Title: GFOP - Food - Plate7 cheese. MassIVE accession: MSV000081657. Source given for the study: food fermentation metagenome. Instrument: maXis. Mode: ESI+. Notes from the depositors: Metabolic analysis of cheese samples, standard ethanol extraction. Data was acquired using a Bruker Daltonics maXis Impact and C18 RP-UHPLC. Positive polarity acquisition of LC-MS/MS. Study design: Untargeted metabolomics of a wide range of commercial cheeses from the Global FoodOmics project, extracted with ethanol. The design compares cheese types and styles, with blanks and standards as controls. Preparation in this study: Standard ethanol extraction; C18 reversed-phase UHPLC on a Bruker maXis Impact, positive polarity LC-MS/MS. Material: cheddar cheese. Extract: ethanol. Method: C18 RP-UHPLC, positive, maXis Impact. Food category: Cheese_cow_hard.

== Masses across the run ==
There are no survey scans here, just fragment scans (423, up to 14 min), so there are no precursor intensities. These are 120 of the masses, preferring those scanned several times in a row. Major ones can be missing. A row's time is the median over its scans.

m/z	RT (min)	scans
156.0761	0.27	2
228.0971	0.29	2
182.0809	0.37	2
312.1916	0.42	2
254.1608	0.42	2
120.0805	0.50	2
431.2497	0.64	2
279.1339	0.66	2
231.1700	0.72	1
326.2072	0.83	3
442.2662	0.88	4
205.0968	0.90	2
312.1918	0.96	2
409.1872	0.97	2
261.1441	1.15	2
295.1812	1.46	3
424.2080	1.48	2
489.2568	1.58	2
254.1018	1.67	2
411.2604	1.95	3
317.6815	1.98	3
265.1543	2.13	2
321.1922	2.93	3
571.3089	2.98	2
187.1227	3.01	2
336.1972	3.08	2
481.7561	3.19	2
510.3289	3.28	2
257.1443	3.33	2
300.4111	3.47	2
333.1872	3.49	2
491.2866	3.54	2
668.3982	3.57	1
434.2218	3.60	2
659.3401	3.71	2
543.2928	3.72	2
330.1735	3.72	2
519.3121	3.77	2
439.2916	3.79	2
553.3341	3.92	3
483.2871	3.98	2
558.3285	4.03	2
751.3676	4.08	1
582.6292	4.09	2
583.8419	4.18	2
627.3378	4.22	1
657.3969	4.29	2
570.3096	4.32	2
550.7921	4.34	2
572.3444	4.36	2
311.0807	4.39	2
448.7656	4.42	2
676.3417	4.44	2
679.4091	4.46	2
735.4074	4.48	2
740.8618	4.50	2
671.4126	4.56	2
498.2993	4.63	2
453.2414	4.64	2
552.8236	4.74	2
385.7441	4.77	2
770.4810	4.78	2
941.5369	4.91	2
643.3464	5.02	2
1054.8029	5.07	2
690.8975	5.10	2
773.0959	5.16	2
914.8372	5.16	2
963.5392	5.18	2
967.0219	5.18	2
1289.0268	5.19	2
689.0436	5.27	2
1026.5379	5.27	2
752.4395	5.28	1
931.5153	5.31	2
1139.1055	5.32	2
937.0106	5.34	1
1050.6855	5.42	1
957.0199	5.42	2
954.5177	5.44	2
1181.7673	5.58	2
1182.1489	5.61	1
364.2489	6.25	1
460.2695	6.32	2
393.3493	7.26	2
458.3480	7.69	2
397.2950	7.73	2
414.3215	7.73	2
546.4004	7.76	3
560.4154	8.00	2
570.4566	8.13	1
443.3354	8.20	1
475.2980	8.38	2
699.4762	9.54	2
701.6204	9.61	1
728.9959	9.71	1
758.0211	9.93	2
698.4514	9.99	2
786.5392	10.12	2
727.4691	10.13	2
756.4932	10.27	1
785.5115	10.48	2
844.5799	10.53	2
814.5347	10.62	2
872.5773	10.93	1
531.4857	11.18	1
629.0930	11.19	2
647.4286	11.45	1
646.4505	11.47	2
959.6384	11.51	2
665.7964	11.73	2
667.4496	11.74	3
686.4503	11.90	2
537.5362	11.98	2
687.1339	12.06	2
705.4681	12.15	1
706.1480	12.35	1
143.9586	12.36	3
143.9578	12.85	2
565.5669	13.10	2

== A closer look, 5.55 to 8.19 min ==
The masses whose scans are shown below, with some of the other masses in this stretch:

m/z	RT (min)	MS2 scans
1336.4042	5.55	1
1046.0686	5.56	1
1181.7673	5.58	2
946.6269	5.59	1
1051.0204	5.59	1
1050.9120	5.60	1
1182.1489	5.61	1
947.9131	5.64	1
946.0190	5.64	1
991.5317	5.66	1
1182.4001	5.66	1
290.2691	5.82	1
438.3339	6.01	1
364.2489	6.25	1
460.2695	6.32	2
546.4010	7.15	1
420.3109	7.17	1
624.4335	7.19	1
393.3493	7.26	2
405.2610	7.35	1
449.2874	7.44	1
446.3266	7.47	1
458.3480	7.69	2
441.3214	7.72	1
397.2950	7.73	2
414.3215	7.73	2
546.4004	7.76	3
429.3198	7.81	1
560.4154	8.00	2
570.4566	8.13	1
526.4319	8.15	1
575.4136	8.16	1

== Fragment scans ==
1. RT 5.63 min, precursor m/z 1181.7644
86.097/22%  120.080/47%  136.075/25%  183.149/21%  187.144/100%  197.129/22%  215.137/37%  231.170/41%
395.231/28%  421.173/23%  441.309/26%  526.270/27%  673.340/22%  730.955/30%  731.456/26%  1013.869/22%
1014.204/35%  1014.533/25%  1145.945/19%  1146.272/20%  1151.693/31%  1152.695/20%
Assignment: Small ions: 120.080 C8H10N+, 86.097 C5H12N+. Often a marker: 120.080 (phenylalanine immonium), 86.097 (leucine or isoleucine immonium); isomers are possible.

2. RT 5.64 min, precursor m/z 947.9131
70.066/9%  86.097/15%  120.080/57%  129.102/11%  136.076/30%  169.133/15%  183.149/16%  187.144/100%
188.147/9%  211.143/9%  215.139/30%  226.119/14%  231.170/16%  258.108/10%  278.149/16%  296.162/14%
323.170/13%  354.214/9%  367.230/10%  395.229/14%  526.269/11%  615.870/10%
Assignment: Small ions: 136.076 C8H10NO+, 120.080 C8H10N+, 86.097 C5H12N+, 70.066 C4H8N+. Often a marker: 136.076 (tyrosine immonium), 120.080 (phenylalanine immonium); isomers are possible.

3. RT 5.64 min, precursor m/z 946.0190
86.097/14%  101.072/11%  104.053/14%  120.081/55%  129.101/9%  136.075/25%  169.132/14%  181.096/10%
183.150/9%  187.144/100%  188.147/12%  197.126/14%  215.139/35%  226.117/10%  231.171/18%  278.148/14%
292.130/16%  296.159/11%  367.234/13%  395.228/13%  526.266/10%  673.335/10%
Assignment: Small ions: 120.081 C8H10N+, 86.097 C5H12N+. Often a marker: 120.081 (phenylalanine immonium); isomers are possible.

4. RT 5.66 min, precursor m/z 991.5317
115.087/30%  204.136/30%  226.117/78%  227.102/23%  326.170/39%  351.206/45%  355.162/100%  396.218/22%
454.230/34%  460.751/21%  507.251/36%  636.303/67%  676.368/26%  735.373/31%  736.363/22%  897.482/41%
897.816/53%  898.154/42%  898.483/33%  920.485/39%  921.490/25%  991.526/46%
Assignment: Small ions: 115.087 C5H11N2O+.

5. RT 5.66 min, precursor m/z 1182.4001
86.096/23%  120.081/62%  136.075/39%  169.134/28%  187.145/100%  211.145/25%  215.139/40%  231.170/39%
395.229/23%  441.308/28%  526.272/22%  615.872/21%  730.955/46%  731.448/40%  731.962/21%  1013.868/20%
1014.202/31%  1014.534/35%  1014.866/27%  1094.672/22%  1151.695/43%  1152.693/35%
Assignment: Small ions: 169.134 C9H17N2O+, 120.081 C8H10N+, 86.096 C5H12N+. Often a marker: 120.081 (phenylalanine immonium), 86.096 (leucine or isoleucine immonium); isomers are possible.

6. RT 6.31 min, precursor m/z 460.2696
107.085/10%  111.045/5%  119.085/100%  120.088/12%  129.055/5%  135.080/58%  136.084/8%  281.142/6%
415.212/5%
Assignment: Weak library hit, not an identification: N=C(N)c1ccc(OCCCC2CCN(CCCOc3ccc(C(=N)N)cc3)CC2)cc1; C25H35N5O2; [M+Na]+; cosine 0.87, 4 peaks. Small ions: 129.055 C6H9O3+, 119.085 C9H11+, 107.085 C8H11+.

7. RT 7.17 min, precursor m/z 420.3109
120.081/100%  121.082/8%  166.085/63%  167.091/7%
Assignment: C25H42NO4+; most likely C25H41NO4 as [M+H]+. No structure assigned. Estimated probability 0.81.
Assigned peaks: 166.085 C9H12NO2+; 120.081 C8H10N+
Chance of each structure for C25H41NO4 [M+H]+: CCCCCCCC(O)CCCCCCCC(=O)NC(Cc1ccccc1)C(=O)O (in silico) 0.09; O=C(CCCCCCCCCCCCCCCO)NC(Cc1ccccc1)C(=O)O (in silico) 0.08; CC(O)CCCCCCCCCCCCCC(=O)NC(Cc1ccccc1)C(=O)O (in silico) 0.04; something else 0.79

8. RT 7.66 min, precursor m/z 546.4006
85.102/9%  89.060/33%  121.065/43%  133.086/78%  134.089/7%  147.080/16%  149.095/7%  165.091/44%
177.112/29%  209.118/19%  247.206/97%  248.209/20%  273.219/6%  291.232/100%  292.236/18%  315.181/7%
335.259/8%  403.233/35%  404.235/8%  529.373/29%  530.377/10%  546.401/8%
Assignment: [M+NH4]+ of C29H52O8; a weak lead is CCCCCCCCCc1ccc(OCCOCCOCCOCCOCCOCCOCCO)cc1 or something close to it. Estimated probability 0.52. Likely class: Benzene and substituted derivatives.
Assigned peaks: 546.401 precursor; 529.373 C29H53O8+; 403.233 C20H35O8+; 315.181 C16H27O6+; 291.232 C19H31O2+; 273.219 C19H29O+; 247.206 C17H27O+; 209.118 C12H17O3+; 165.091 C10H13O2+; 149.095 C10H13O+; 147.080 C10H11O+; 121.065 C8H9O+; 85.102 C6H13+
Chance of each structure for C29H52O8 [M+NH4]+: CCCCCCCCCc1ccc(OCCOCCOCCOCCOCCOCCOCCO)cc1 0.22; CCCCCCC(C)(C)c1ccc(OCCOCCOCCOCCOCCOCCOCCO)cc1 0.18; something else 0.60

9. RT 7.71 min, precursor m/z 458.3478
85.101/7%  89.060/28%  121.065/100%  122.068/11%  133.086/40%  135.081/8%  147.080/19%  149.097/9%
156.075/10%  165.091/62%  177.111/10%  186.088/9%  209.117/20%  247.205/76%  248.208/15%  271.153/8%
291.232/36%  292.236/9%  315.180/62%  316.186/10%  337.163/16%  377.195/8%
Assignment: [M+NH4]+ of C25H44O6; a weak lead is CCCCCCC(C)(C)c1ccc(OCCOCCOCCOCCOCCO)cc1 or something close to it. Estimated probability 0.52.
Assigned peaks: 315.180 C16H27O6+; 271.153 C14H23O5+; 247.205 C17H27O+; 209.117 C12H17O3+; 165.091 C10H13O2+; 147.080 C10H11O+; 135.081 C9H11O+; 121.065 C8H9O+; 85.101 C6H13+
Chance of each structure for C25H44O6 [M+NH4]+: CCCCCCC(C)(C)c1ccc(OCCOCCOCCOCCOCCO)cc1 0.43; CCCCCCCCCc1ccc(OCCOCCOCCOCCOCCO)cc1 0.11; CCCCCC(C)(CC)c1ccc(OCCOCCOCCOCCOCCO)cc1 0.04; CCC(C)CCC(CC)c1ccc(OCCOCCOCCOCCOCCO)cc1 0.04; something else 0.38

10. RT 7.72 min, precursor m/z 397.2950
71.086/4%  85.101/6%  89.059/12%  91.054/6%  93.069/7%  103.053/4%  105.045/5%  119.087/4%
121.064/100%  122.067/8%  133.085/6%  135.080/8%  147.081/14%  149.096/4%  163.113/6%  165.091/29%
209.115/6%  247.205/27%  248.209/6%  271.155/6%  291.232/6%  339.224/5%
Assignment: C23H41O5+; most likely C23H40O5 as [M+H]+. No structure assigned. Estimated probability 0.96.
Assigned peaks: 291.232 C19H31O2+; 271.155 C14H23O5+; 247.205 C17H27O+; 165.091 C10H13O2+; 149.096 C10H13O+; 147.081 C10H11O+; 135.080 C9H11O+; 121.064 C8H9O+; 93.069 C7H9+; 91.054 C7H7+; 85.101 C6H13+; 71.086 C5H11+
Chance of each structure for C23H40O5 [M+H]+: CCCCCCC(C)(C)c1ccc(OCCOCCOCCOCCO)cc1 0.25; nonoxynol 4, CCCCCCCCCc1ccc(OCCOCCOCCOCCO)cc1 0.19; something else 0.56

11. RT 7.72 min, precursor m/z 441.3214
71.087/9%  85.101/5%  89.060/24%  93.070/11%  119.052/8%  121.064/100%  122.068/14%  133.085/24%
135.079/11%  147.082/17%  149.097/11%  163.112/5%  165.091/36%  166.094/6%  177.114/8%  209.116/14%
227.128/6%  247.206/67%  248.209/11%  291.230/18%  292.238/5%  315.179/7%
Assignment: Elutes with scan 9, and together they fit one molecule, C25H44O6, as [M+NH4]+ there and [M+H]+ here. From this scan alone: [M+H]+ of C25H44O6; a weak lead is CCCCCCCCCc1ccc(OCCOCCOCCOCCOCCO)cc1 or something close to it. Estimated probability 0.52.
Assigned peaks: 315.179 C16H27O6+; 291.230 C19H31O2+; 247.206 C17H27O+; 227.128 C12H19O4+; 209.116 C12H17O3+; 165.091 C10H13O2+; 163.112 C11H15O+; 121.064 C8H9O+; 93.070 C7H9+; 85.101 C6H13+
Chance of each structure for C25H44O6 [M+H]+: CCCCCCCCCc1ccc(OCCOCCOCCOCCOCCO)cc1 0.21; CCCCCCC(C)(C)c1ccc(OCCOCCOCCOCCOCCO)cc1 0.09; CCC(C)CCC(CC)c1ccc(OCCOCCOCCOCCOCCO)cc1 0.04; something else 0.66

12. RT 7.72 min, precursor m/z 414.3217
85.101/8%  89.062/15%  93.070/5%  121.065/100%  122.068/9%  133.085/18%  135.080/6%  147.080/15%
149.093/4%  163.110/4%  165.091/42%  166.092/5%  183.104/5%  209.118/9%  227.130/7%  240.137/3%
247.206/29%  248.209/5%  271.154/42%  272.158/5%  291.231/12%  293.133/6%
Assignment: Appears at about the same time as scan 10, and together they fit one molecule, C23H40O5, as [M+H]+ there and [M+NH4]+ here. So this ion is probably C23H44NO5+.
Assigned peaks: 271.154 C14H23O5+; 209.118 C12H17O3+; 165.091 C10H13O2+; 147.080 C10H11O+; 135.080 C9H11O+; 121.065 C8H9O+; 93.070 C7H9+; 85.101 C6H13+

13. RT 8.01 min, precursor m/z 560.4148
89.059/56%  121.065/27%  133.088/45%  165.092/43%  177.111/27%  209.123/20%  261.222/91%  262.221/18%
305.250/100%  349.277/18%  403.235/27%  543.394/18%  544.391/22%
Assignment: The ion is C30H58NO8+. Estimated probability 0.99.
Assigned peaks: 261.222 C18H29O+; 165.092 C10H13O2+; 121.065 C8H9O+

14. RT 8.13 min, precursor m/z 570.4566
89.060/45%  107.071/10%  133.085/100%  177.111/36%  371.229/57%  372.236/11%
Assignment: C29H64NO9+; most likely C29H60O9 as [M+NH4]+. No structure assigned. Estimated probability 0.94.
Assigned peaks: 371.229 C16H35O9+; 177.111 C8H17O4+; 107.071 C4H11O3+; 89.060 C4H9O2+
Chance of each structure for C29H60O9 [M+NH4]+: CCCCCCCCCCCC(C)OCCOCCOCCOCCOCCOCCOCCOCCO 0.26; CCCCCCCCCCCCCOCCOCCOCCOCCOCCOCCOCCOCCO 0.14; CCCCCCCCCCC(CC)OCCOCCOCCOCCOCCOCCOCCOCCO (in silico) 0.04; CCCCCCC(CCCCCC)OCCOCCOCCOCCOCCOCCOCCOCCO (in silico) 0.03; something else 0.53

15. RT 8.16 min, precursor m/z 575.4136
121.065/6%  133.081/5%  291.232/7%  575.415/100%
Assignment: Appears at about the same time as scan 14, and the two masses fit one molecule, C29H60O9, as [M+NH4]+ there and [M+Na]+ here. So this ion is probably C29H60NaO9+.
Assigned peaks: 575.415 precursor; 291.232 C19H31O2+; 121.065 C8H9O+

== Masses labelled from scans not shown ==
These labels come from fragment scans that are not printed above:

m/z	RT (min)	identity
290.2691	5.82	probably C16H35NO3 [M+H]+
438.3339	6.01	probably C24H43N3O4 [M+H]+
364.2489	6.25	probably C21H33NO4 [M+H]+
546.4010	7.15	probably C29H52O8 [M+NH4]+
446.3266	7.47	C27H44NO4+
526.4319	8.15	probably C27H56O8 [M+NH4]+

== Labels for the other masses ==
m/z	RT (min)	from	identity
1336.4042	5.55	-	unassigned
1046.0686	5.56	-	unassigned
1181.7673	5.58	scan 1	unassigned
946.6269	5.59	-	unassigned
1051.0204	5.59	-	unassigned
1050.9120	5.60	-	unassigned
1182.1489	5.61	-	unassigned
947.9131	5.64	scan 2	unassigned
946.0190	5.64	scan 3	unassigned
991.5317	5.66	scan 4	unassigned
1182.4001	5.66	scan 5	unassigned
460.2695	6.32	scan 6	unassigned
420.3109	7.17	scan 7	probably C25H41NO4 [M+H]+
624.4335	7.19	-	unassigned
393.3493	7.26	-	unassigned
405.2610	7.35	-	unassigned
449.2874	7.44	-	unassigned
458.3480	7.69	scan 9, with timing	tentatively CCCCCCC(C)(C)c1ccc(OCCOCCOCCOCCOCCO)cc1 or an isomer, C25H44O6 [M+NH4]+, usually a lab contaminant, though it may just be [M+NH4]+ of the molecule that gives 441.3214 (tentatively CCCCCCCCCc1ccc(OCCOCCOCCOCCOCCO)cc1 or an isomer), usually a lab contaminant
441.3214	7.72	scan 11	tentatively CCCCCCCCCc1ccc(OCCOCCOCCOCCOCCO)cc1 or an isomer, C25H44O6 [M+H]+, usually a lab contaminant
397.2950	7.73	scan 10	probably C23H40O5 [M+H]+
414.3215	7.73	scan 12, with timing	probably [M+NH4]+ of the molecule that gives 397.2950 (C23H40O5)
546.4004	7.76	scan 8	tentatively CCCCCCCCCc1ccc(OCCOCCOCCOCCOCCOCCOCCO)cc1 or an isomer, C29H52O8 [M+NH4]+, usually a lab contaminant
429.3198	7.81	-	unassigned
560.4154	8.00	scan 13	C30H58NO8+
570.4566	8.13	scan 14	probably C29H60O9 [M+NH4]+
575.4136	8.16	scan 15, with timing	probably [M+Na]+ of the molecule that gives 570.4566 (C29H60O9)

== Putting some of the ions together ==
- At 7.73 min, 2 masses probably come from one molecule, C23H40O5: 397.2950 [M+H]+ and 414.3215 [M+NH4]+.
- At 8.13 min, 2 masses probably come from one molecule, C29H60O9: 570.4566 [M+NH4]+ and 575.4136 [M+Na]+.